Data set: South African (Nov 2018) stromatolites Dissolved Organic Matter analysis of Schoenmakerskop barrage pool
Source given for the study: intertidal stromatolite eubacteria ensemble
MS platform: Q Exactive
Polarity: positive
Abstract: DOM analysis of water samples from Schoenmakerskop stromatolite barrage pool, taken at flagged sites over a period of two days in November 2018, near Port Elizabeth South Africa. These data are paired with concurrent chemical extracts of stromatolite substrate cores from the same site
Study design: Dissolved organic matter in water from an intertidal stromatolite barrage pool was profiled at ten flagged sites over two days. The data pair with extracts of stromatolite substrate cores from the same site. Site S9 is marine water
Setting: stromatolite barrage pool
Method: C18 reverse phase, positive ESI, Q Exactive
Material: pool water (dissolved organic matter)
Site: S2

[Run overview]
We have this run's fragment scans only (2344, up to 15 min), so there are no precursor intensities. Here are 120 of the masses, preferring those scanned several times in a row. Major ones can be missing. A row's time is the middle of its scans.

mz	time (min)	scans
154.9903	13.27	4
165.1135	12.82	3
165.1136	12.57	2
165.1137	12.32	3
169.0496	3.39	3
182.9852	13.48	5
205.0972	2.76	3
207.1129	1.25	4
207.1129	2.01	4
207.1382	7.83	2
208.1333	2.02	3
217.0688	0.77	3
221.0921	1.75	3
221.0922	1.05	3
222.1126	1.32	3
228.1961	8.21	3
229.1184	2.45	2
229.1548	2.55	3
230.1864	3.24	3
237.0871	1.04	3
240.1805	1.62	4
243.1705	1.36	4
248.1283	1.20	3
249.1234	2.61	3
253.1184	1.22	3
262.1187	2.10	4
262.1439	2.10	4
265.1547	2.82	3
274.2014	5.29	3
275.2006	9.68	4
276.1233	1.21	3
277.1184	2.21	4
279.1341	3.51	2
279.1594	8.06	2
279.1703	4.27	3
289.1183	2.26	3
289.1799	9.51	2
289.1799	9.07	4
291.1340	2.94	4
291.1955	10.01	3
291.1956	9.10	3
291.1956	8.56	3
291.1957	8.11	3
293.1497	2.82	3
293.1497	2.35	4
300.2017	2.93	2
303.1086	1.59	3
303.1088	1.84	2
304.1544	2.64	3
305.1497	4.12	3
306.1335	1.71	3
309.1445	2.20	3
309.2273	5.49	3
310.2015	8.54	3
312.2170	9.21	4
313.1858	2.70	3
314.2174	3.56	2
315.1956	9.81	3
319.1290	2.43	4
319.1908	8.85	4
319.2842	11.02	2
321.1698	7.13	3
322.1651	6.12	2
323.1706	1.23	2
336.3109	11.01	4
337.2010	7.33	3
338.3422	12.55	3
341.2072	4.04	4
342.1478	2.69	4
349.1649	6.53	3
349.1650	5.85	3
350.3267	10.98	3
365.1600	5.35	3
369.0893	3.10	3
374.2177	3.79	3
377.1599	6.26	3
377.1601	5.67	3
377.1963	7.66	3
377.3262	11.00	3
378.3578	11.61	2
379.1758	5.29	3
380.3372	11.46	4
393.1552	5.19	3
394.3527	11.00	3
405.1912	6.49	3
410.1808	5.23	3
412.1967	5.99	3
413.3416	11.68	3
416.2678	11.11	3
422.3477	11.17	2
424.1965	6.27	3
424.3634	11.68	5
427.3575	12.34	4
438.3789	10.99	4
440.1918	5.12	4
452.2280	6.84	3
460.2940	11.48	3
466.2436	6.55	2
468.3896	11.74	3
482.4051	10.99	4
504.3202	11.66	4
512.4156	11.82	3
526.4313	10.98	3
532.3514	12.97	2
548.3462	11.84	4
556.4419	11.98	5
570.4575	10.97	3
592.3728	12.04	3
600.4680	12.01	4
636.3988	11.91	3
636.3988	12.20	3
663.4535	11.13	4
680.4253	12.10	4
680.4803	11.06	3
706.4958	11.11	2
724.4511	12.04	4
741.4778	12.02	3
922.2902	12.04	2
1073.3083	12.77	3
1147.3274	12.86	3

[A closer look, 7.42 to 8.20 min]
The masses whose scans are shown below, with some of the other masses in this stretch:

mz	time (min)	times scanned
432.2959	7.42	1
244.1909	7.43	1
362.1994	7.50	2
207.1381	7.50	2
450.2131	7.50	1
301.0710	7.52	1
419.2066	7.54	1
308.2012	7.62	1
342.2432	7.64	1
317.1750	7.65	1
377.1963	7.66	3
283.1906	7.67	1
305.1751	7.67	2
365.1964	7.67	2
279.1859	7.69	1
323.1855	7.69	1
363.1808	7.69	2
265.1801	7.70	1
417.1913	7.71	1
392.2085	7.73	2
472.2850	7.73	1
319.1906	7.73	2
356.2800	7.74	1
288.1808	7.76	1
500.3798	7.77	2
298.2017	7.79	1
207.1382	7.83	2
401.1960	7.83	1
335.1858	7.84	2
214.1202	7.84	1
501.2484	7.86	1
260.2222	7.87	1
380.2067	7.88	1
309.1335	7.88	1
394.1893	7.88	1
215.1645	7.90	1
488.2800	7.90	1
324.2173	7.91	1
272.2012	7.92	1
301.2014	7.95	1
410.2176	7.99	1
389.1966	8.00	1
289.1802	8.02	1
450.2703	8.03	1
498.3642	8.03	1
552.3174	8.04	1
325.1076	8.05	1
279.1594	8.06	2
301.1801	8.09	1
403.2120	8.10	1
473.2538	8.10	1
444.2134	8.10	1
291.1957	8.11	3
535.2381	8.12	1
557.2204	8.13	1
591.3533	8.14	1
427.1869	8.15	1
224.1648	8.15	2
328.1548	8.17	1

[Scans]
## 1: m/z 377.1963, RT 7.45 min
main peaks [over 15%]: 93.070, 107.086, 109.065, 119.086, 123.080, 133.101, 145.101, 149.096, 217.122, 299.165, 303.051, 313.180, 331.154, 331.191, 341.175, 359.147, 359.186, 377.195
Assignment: C21H29O6+; most likely C21H28O6 as [M+H]+. No structure assigned. Estimated probability 0.81.
Annotated peaks:
- 93.070 C7H9+
- 107.086 C8H11+
- 109.065 C7H9O+
- 119.086 C9H11+
- 123.080 C8H11O+
- 133.101 C10H13+
- 145.101 C11H13+
- 149.096 C10H13O+
- 217.122 C14H17O2+
- 299.165 C19H23O3+ (C2H6O3 lost)
- 313.180 C20H25O3+ (CH2O2 + H2O lost)
- 331.154 C19H23O5+ (C2H6O lost)
- 341.175 C21H25O4+ (2 H2O lost)
- 359.186 C21H27O5+ (H2O lost)
- 377.195 C21H29O6+ (precursor)

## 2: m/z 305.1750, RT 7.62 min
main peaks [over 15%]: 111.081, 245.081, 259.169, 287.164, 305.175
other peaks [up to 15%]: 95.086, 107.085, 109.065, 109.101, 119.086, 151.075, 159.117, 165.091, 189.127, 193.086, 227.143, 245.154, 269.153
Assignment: The ion is C18H25O4+. Estimated probability 0.98.
Annotated peaks:
- 95.086 C7H11+
- 107.085 C8H11+
- 109.065 C7H9O+
- 109.101 C8H13+
- 111.081 C7H11O+
- 119.086 C9H11+
- 151.075 C9H11O2+
- 159.117 C12H15+
- 165.091 C10H13O2+
- 189.127 C13H17O+
- 193.086 C11H13O3+
- 227.143 C16H19O+ (C2H6O3 lost)
- 245.154 C16H21O2+ (C2H4O2 lost)
- 259.169 C17H23O2+ (CH2O2 lost)
- 269.153 C18H21O2+ (2 H2O lost)
- 287.164 C18H23O3+ (H2O lost)
- 305.175 C18H25O4+ (precursor)

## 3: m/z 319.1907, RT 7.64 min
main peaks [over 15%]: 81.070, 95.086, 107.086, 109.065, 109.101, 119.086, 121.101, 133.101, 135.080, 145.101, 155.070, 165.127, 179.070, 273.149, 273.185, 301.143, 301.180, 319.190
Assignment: The ion is C19H27O4+. Estimated probability 0.99.
Annotated peaks:
- 81.070 C6H9+
- 95.086 C7H11+
- 107.086 C8H11+
- 109.065 C7H9O+
- 109.101 C8H13+
- 119.086 C9H11+
- 133.101 C10H13+
- 135.080 C9H11O+
- 145.101 C11H13+
- 155.070 C8H11O3+
- 165.127 C11H17O+
- 179.070 C10H11O3+
- 273.149 C17H21O3+ (C2H6O lost)
- 273.185 C18H25O2+ (CH2O2 lost)
- 301.180 C19H25O3+ (H2O lost)
- 319.190 C19H27O4+ (precursor)

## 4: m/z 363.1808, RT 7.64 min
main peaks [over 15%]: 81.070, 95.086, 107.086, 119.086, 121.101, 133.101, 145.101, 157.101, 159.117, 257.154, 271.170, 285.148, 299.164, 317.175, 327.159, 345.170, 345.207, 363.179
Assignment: The ion is C20H27O6+. Estimated probability 1.00.
Annotated peaks:
- 81.070 C6H9+
- 95.086 C7H11+
- 107.086 C8H11+
- 119.086 C9H11+
- 133.101 C10H13+
- 145.101 C11H13+
- 157.101 C12H13+
- 159.117 C12H15+
- 257.154 C17H21O2+
- 271.170 C18H23O2+ (C2H4O4 lost)
- 285.148 C18H21O3+ (C2H6O3 lost)
- 299.164 C19H23O3+ (CH2O2 + H2O lost)
- 317.175 C19H25O4+ (CH2O2 lost)
- 327.159 C20H23O4+ (2 H2O lost)
- 345.170 C20H25O5+ (H2O lost)
- 363.179 C20H27O6+ (precursor)

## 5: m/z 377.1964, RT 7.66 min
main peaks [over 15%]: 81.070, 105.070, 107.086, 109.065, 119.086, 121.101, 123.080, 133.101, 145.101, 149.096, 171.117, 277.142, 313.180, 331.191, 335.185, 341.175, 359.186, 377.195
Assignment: C21H29O6+; most likely C21H28O6 as [M+H]+. No structure assigned. Estimated probability 0.84.
Annotated peaks:
- 81.070 C6H9+
- 105.070 C8H9+
- 107.086 C8H11+
- 109.065 C7H9O+
- 119.086 C9H11+
- 123.080 C8H11O+
- 133.101 C10H13+
- 145.101 C11H13+
- 149.096 C10H13O+
- 171.117 C13H15+
- 277.142 C16H21O4+
- 313.180 C20H25O3+ (CH2O2 + H2O lost)
- 331.191 C20H27O4+ (CH2O2 lost)
- 335.185 C19H27O5+ (C2H2O lost)
- 341.175 C21H25O4+ (2 H2O lost)
- 359.186 C21H27O5+ (H2O lost)
- 377.195 C21H29O6+ (precursor)

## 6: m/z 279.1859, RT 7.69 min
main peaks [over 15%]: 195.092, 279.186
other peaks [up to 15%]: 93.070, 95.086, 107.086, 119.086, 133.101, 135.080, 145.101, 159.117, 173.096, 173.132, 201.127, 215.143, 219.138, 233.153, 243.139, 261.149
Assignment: Tentative composition C19H23N2+. Estimated probability 0.65.
Annotated peaks:
- 107.086 C8H11+
- 145.101 C11H13+
- 159.117 C12H15+
- 173.132 C13H17+
- 195.092 C13H11N2+ (C6H12 lost)
- 279.186 C19H23N2+ (precursor)

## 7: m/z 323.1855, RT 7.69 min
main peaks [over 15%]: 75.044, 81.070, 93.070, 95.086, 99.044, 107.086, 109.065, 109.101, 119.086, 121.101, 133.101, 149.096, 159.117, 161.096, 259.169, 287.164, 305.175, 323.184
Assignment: C18H27O5+; most likely C18H26O5 as [M+H]+. No structure assigned. Estimated probability 0.88.
Annotated peaks:
- 75.044 C3H7O2+
- 81.070 C6H9+
- 93.070 C7H9+
- 95.086 C7H11+
- 99.044 C5H7O2+
- 107.086 C8H11+
- 109.065 C7H9O+
- 109.101 C8H13+
- 119.086 C9H11+
- 133.101 C10H13+
- 149.096 C10H13O+
- 159.117 C12H15+
- 161.096 C11H13O+
- 259.169 C17H23O2+ (CH2O2 + H2O lost)
- 287.164 C18H23O3+ (2 H2O lost)
- 305.175 C18H25O4+ (H2O lost)
- 323.184 C18H27O5+ (precursor)

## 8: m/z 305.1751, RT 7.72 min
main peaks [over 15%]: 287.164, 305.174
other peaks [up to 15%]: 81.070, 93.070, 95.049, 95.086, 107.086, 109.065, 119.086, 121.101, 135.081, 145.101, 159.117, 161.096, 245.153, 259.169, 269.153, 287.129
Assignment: The ion is C18H25O4+. Estimated probability 1.00.
Annotated peaks:
- 81.070 C6H9+
- 93.070 C7H9+
- 95.049 C6H7O+
- 95.086 C7H11+
- 107.086 C8H11+
- 109.065 C7H9O+
- 119.086 C9H11+
- 135.081 C9H11O+
- 145.101 C11H13+
- 159.117 C12H15+
- 161.096 C11H13O+
- 245.153 C16H21O2+ (C2H4O2 lost)
- 259.169 C17H23O2+ (CH2O2 lost)
- 269.153 C18H21O2+ (2 H2O lost)
- 287.164 C18H23O3+ (H2O lost)
- 305.174 C18H25O4+ (precursor)

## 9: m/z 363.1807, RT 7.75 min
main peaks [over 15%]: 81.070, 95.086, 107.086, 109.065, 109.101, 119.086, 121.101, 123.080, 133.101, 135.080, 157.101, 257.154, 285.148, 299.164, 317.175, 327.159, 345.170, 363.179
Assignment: C20H27O6+; most likely C20H26O6 as [M+H]+. No structure assigned. Estimated probability 0.88.
Annotated peaks:
- 81.070 C6H9+
- 95.086 C7H11+
- 107.086 C8H11+
- 109.065 C7H9O+
- 109.101 C8H13+
- 119.086 C9H11+
- 123.080 C8H11O+
- 133.101 C10H13+
- 135.080 C9H11O+
- 157.101 C12H13+
- 257.154 C17H21O2+
- 285.148 C18H21O3+ (C2H6O3 lost)
- 299.164 C19H23O3+ (CH2O2 + H2O lost)
- 317.175 C19H25O4+ (CH2O2 lost)
- 327.159 C20H23O4+ (2 H2O lost)
- 345.170 C20H25O5+ (H2O lost)
- 363.179 C20H27O6+ (precursor)

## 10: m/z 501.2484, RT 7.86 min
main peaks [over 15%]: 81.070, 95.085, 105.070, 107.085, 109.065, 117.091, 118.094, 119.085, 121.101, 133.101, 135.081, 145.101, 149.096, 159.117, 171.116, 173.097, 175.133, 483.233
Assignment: The ion is C28H37O8+. Estimated probability 1.00.
Annotated peaks:
- 81.070 C6H9+
- 95.085 C7H11+
- 105.070 C8H9+
- 107.085 C8H11+
- 109.065 C7H9O+
- 117.091 C6H13O2+
- 119.085 C9H11+
- 133.101 C10H13+
- 135.081 C9H11O+
- 145.101 C11H13+
- 149.096 C10H13O+
- 159.117 C12H15+
- 171.116 C13H15+
- 173.097 C12H13O+
- 175.133 C9H19O3+

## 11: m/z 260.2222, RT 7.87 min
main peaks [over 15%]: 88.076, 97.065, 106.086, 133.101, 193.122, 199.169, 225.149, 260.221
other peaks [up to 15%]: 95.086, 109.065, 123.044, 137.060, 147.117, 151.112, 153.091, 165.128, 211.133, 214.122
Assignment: C14H30NO3+; most likely C14H29NO3 as [M+H]+. No structure assigned. Estimated probability 0.84. Class: Fatty Acyls. A better scan would help confirm this.
Structure candidates for C14H29NO3 [M+H]+, most likely first:
- N,N-bis(2-hydroxyethyl)decanamide, CCCCCCCCCC(=O)N(CCO)CCO: 30%
- 2-(2-hydroxyethylamino)ethyl decanoate, CCCCCCCCCC(=O)OCCNCCO: 6%
- other: 64%
Annotated peaks:
- 88.076 C4H10NO+
- 95.086 C7H11+
- 97.065 C6H9O+
- 106.086 C4H12NO2+
- 109.065 C7H9O+
- 133.101 C10H13+
- 147.117 C11H15+
- 165.128 C11H17O+
- 199.169 C12H23O2+ (C2H7NO lost)
- 260.221 C14H30NO3+ (precursor)

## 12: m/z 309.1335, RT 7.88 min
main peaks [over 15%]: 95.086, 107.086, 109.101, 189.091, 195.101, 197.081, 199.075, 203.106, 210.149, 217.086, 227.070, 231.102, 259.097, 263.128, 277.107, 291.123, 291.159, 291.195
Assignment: C16H21O6+; most likely C16H20O6 as [M+H]+. No structure assigned. Estimated probability 0.83.
Structure candidates for C16H20O6 [M+H]+, most likely first:
- COC1=C(OC)C(=O)C(CC=C(C)CCC(=O)O)=C(C)C1=O: 10%
- COC1=C(OC)C(=O)C(CCC2(C)CCC(=O)O2)=C(C)C1=O: 7%
- COCC12C(=O)C(OC)=CC(=O)C1CC=C(C)C2CC(=O)O: 5%
- other: 78%
Annotated peaks:
- 95.086 C7H11+
- 107.086 C8H11+
- 109.101 C8H13+
- 189.091 C12H13O2+
- 195.101 C11H15O3+
- 197.081 C10H13O4+
- 199.075 C13H11O2+
- 203.106 C13H15O2+
- 217.086 C13H13O3+ (C3H8O3 lost)
- 227.070 C14H11O3+
- 231.102 C14H15O3+ (C2H6O3 lost)
- 259.097 C15H15O4+
- 263.128 C15H19O4+ (CH2O2 lost)
- 277.107 C15H17O5+ (CH4O lost)
- 291.123 C16H19O5+ (H2O lost)

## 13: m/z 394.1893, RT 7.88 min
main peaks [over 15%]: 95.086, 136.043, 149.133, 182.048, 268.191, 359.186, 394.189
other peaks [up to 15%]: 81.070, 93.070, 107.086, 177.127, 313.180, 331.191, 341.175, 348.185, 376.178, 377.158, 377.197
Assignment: C17H32NO7S+; most likely C17H31NO7S as [M+H]+. No structure assigned. Estimated probability 0.93. Class: Carboxylic acids and derivatives.
Annotated peaks:
- 81.070 C6H9+
- 93.070 C7H9+
- 95.086 C7H11+
- 107.086 C8H11+
- 136.043 C4H10NO2S+
- 149.133 C11H17+
- 177.127 C12H17O+
- 182.048 C5H12NO4S+
- 268.191 C15H26NO3+
- 376.178 C17H30NO6S+ (H2O lost)
- 394.189 C17H32NO7S+ (precursor)

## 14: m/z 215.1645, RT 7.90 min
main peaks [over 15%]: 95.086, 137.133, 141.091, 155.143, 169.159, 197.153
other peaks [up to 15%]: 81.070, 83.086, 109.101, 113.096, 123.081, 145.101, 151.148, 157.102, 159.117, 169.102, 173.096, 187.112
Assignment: C12H23O3+; most likely C12H22O3 as [M+H]+. No structure assigned. Estimated probability 0.95.
Annotated peaks:
- 81.070 C6H9+
- 83.086 C6H11+
- 95.086 C7H11+
- 109.101 C8H13+
- 113.096 C7H13O+
- 137.133 C10H17+ (C2H6O3 lost)
- 141.091 C8H13O2+ (C4H10O lost)
- 145.101 C11H13+
- 151.148 C11H19+ (CH2O2 + H2O lost)
- 155.143 C10H19O+ (C2H4O2 lost)
- 169.159 C11H21O+ (CH2O2 lost)
- 197.153 C12H21O2+ (H2O lost)

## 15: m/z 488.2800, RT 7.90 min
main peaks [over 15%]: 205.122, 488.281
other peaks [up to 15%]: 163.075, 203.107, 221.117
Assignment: Tentative composition C31H38NO4+. Estimated probability 0.75.
Annotated peaks:
- 163.075 C10H11O2+
- 203.107 C13H15O2+
- 205.122 C13H17O2+
- 221.117 C13H17O3+
- 488.281 C31H38NO4+ (precursor)

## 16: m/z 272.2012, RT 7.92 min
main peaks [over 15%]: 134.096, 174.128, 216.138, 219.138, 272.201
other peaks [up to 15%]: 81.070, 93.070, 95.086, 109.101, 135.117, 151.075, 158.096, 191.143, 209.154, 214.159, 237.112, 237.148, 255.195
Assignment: Tentative composition C18H26NO+. Estimated probability 0.88.
Annotated peaks:
- 81.070 C6H9+
- 93.070 C7H9+
- 95.086 C7H11+
- 109.101 C8H13+
- 134.096 C9H12N+
- 135.117 C10H15+
- 158.096 C11H12N+
- 174.128 C12H16N+ (C6H10O lost)
- 191.143 C13H19O+ (C5H7N lost)
- 214.159 C15H20N+ (C3H6O lost)
- 216.138 C14H18NO+ (C4H8 lost)
- 272.201 C18H26NO+ (precursor)

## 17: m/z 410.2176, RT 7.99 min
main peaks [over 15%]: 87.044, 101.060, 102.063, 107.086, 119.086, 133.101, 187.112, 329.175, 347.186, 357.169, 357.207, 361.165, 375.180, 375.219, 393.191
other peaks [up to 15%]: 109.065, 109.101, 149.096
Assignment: C21H32NO7+; most likely C21H28O7 as [M+NH4]+. No structure assigned. Estimated probability 0.98.
Annotated peaks:
- 87.044 C4H7O2+
- 101.060 C5H9O2+
- 107.086 C8H11+
- 109.065 C7H9O+
- 109.101 C8H13+
- 119.086 C9H11+
- 133.101 C10H13+
- 149.096 C10H13O+
- 187.112 C13H15O+
- 329.175 C20H25O4+
- 347.186 C20H27O5+ (CH5NO2 lost)
- 357.169 C21H25O5+ (2 H2O + NH3 lost)
- 361.165 C20H25O6+
- 375.180 C21H27O6+ (H2O + NH3 lost)
- 393.191 C21H29O7+ (NH3 lost)

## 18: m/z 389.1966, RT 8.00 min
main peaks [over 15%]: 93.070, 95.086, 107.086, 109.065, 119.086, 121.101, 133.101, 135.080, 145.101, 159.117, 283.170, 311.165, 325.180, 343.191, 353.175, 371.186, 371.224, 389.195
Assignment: Tentative composition C22H29O6+. Estimated probability 0.61.
Annotated peaks:
- 93.070 C7H9+
- 95.086 C7H11+
- 107.086 C8H11+
- 109.065 C7H9O+
- 119.086 C9H11+
- 133.101 C10H13+
- 135.080 C9H11O+
- 145.101 C11H13+
- 159.117 C12H15+
- 283.170 C19H23O2+
- 311.165 C20H23O3+ (C2H6O3 lost)
- 325.180 C21H25O3+ (CH2O2 + H2O lost)
- 343.191 C21H27O4+ (CH2O2 lost)
- 353.175 C22H25O4+ (2 H2O lost)
- 371.186 C22H27O5+ (H2O lost)
- 389.195 C22H29O6+ (precursor)

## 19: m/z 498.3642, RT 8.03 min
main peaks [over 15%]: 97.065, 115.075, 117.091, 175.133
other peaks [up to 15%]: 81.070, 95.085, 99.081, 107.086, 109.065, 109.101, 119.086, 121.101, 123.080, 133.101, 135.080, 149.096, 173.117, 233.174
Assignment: C24H52NO9+; most likely C24H48O9 as [M+NH4]+. No structure assigned. Estimated probability 0.86.
Annotated peaks:
- 81.070 C6H9+
- 95.085 C7H11+
- 97.065 C6H9O+
- 99.081 C6H11O+
- 107.086 C8H11+
- 109.065 C7H9O+
- 109.101 C8H13+
- 115.075 C6H11O2+
- 117.091 C6H13O2+
- 119.086 C9H11+
- 123.080 C8H11O+
- 133.101 C10H13+
- 135.080 C9H11O+
- 149.096 C10H13O+
- 173.117 C9H17O3+
- 175.133 C9H19O3+
- 233.174 C12H25O4+

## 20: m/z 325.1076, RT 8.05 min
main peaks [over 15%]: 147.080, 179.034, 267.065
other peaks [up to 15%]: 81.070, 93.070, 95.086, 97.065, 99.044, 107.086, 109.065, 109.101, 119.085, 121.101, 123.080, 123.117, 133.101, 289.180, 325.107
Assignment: C19H17O5+; most likely C19H16O5 as [M+H]+. No structure assigned. Estimated probability 0.99.
Structure candidates for C19H16O5 [M+H]+, most likely first:
- 6-hydroxywarfarin, CC(=O)CC(c1ccccc1)c1c(O)c2cc(O)ccc2oc1=O: 9%
- 7-Hydroxywarfarin, CC(=O)CC(c1ccccc1)c1c(O)c2ccc(O)cc2oc1=O: 7%
- R-8-Hydroxywarfarin, CC(=O)CC(c1ccccc1)c1c(O)c2cccc(O)c2oc1=O: 7%
- other: 77%
Annotated peaks:
- 81.070 C6H9+
- 95.086 C7H11+
- 107.086 C8H11+
- 123.080 C8H11O+
- 147.080 C10H11O+
- 179.034 C9H7O4+
- 267.065 C16H11O4+ (C3H6O lost)
- 325.107 C19H17O5+ (precursor)

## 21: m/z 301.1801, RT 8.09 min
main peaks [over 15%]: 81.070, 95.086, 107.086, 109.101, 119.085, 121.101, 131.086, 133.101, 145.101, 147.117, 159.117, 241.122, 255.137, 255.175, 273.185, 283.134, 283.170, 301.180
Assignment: The ion is C19H25O3+. Estimated probability 0.99.
Annotated peaks:
- 81.070 C6H9+
- 95.086 C7H11+
- 107.086 C8H11+
- 109.101 C8H13+
- 119.085 C9H11+
- 131.086 C10H11+
- 133.101 C10H13+
- 145.101 C11H13+
- 147.117 C11H15+
- 159.117 C12H15+
- 241.122 C16H17O2+ (C3H8O lost)
- 255.175 C18H23O+ (CH2O2 lost)
- 273.185 C18H25O2+ (CO lost)
- 301.180 C19H25O3+ (precursor)

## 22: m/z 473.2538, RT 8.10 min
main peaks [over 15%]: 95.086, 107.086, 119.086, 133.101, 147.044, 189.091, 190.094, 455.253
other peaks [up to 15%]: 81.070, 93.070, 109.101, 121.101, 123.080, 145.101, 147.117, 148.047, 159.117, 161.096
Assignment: C27H37O7+; most likely C27H36O7 as [M+H]+. No structure assigned. Estimated probability 0.77.
Annotated peaks:
- 81.070 C6H9+
- 93.070 C7H9+
- 95.086 C7H11+
- 107.086 C8H11+
- 109.101 C8H13+
- 119.086 C9H11+
- 123.080 C8H11O+
- 133.101 C10H13+
- 145.101 C11H13+
- 147.044 C9H7O2+
- 147.117 C11H15+
- 159.117 C12H15+
- 161.096 C11H13O+
- 189.091 C12H13O2+

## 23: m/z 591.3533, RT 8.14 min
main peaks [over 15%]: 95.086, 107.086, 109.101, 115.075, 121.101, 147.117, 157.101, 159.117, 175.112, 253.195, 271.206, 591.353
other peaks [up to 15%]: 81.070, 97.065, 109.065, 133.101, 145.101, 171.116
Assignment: The ion is C33H51O9+. Estimated probability 1.00.
Structure candidates for C33H50O9 [M+H]+, most likely first:
- CC1CCC2(OC1)OC1CC3C4CC=C5CC(OC(=O)C(O)C(O)C(O)C(O)C=O)CCC5(C)C4CCC3(C)C1C2C: 10%
- other: 90%
Annotated peaks:
- 81.070 C6H9+
- 95.086 C7H11+
- 97.065 C6H9O+
- 107.086 C8H11+
- 109.065 C7H9O+
- 109.101 C8H13+
- 115.075 C6H11O2+
- 133.101 C10H13+
- 145.101 C11H13+
- 147.117 C11H15+
- 157.101 C12H13+
- 159.117 C12H15+
- 171.116 C13H15+
- 175.112 C12H15O+
- 253.195 C19H25+
- 271.206 C19H27O+
- 591.353 C33H51O9+ (precursor)

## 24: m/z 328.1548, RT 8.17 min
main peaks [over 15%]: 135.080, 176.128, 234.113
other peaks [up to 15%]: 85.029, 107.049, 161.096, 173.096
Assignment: C19H22NO4+; most likely C19H21NO4 as [M+H]+. No structure assigned. Estimated probability 0.85.
Annotated peaks:
- 85.029 C4H5O2+
- 107.049 C7H7O+
- 135.080 C9H11O+
- 173.096 C12H13O+
- 234.113 C13H16NO3+ (C6H6O lost)

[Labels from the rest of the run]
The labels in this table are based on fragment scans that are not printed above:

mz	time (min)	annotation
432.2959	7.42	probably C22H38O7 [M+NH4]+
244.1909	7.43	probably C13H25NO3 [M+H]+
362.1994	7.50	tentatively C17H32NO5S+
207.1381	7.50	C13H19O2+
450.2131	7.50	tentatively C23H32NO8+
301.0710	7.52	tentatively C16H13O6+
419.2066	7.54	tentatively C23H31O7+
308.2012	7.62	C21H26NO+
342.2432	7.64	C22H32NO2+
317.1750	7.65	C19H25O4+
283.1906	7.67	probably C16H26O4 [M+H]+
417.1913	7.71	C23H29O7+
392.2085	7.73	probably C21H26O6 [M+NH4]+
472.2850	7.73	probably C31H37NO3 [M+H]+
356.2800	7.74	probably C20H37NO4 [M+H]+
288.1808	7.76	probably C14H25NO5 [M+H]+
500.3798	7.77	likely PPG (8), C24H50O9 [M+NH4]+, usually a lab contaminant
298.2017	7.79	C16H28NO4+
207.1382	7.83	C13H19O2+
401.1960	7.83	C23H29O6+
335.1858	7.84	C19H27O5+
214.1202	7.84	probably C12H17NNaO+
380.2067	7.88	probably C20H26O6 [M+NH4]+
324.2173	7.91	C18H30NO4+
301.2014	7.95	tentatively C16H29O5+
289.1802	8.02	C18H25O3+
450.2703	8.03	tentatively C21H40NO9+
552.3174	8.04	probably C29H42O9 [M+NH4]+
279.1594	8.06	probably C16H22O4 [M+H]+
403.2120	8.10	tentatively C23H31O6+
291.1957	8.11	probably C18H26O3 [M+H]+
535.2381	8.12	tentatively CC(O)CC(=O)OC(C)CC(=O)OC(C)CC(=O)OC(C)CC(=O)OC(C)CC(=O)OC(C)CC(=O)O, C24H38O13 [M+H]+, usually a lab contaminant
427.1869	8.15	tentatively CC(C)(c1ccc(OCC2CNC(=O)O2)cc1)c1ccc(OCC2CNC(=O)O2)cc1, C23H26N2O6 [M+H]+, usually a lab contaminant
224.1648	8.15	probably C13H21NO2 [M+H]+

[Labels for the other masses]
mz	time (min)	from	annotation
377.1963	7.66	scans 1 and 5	probably C21H28O6 [M+H]+
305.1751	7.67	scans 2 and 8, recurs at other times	C18H25O4+ (perhaps background, or a peak's tail)
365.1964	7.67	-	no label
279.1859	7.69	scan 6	tentatively C19H23N2+
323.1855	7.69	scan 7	probably C18H26O5 [M+H]+
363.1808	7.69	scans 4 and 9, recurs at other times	probably C20H26O6 [M+H]+ (perhaps background, or a peak's tail)
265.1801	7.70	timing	probably [M+H-H2O]+ of the molecule that gives 283.1906 (C16H26O4)
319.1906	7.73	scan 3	C19H27O4+
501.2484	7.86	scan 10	C28H37O8+
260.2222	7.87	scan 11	probably C14H29NO3 [M+H]+
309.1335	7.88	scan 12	probably C16H20O6 [M+H]+
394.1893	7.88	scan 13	probably C17H31NO7S [M+H]+
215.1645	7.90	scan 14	probably C12H22O3 [M+H]+
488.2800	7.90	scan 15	tentatively C31H38NO4+
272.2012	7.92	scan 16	tentatively C18H26NO+
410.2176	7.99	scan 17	probably C21H28O7 [M+NH4]+
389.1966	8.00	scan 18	tentatively C22H29O6+
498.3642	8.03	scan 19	probably C24H48O9 [M+NH4]+
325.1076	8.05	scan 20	probably C19H16O5 [M+H]+
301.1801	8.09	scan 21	C19H25O3+
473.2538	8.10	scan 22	probably C27H36O7 [M+H]+
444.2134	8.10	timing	probably [M+NH4]+ of the molecule that gives 427.1869 (C23H26N2O6), usually a lab contaminant
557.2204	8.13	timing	probably [M+Na]+ of the molecule that gives 535.2381 (C24H38O13), usually a lab contaminant
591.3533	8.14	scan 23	C33H51O9+
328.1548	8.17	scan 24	probably C19H21NO4 [M+H]+

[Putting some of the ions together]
- At 7.67 min, 2 masses probably come from one molecule, C16H26O4: 283.1906 [M+H]+ and 265.1801 [M+H-H2O]+.
- At 8.12 min, 2 masses probably come from one molecule, tentatively CC(O)CC(=O)OC(C)CC(=O)OC(C)CC(=O)OC(C)CC(=O)OC(C)CC(=O)OC(C)CC(=O)O (C24H38O13), usually a lab contaminant: 535.2381 [M+H]+ and 557.2204 [M+Na]+.
- At 8.15 min, 2 masses probably come from one molecule, tentatively CC(C)(c1ccc(OCC2CNC(=O)O2)cc1)c1ccc(OCC2CNC(=O)O2)cc1 (C23H26N2O6), usually a lab contaminant: 427.1869 [M+H]+ and 444.2134 [M+NH4]+.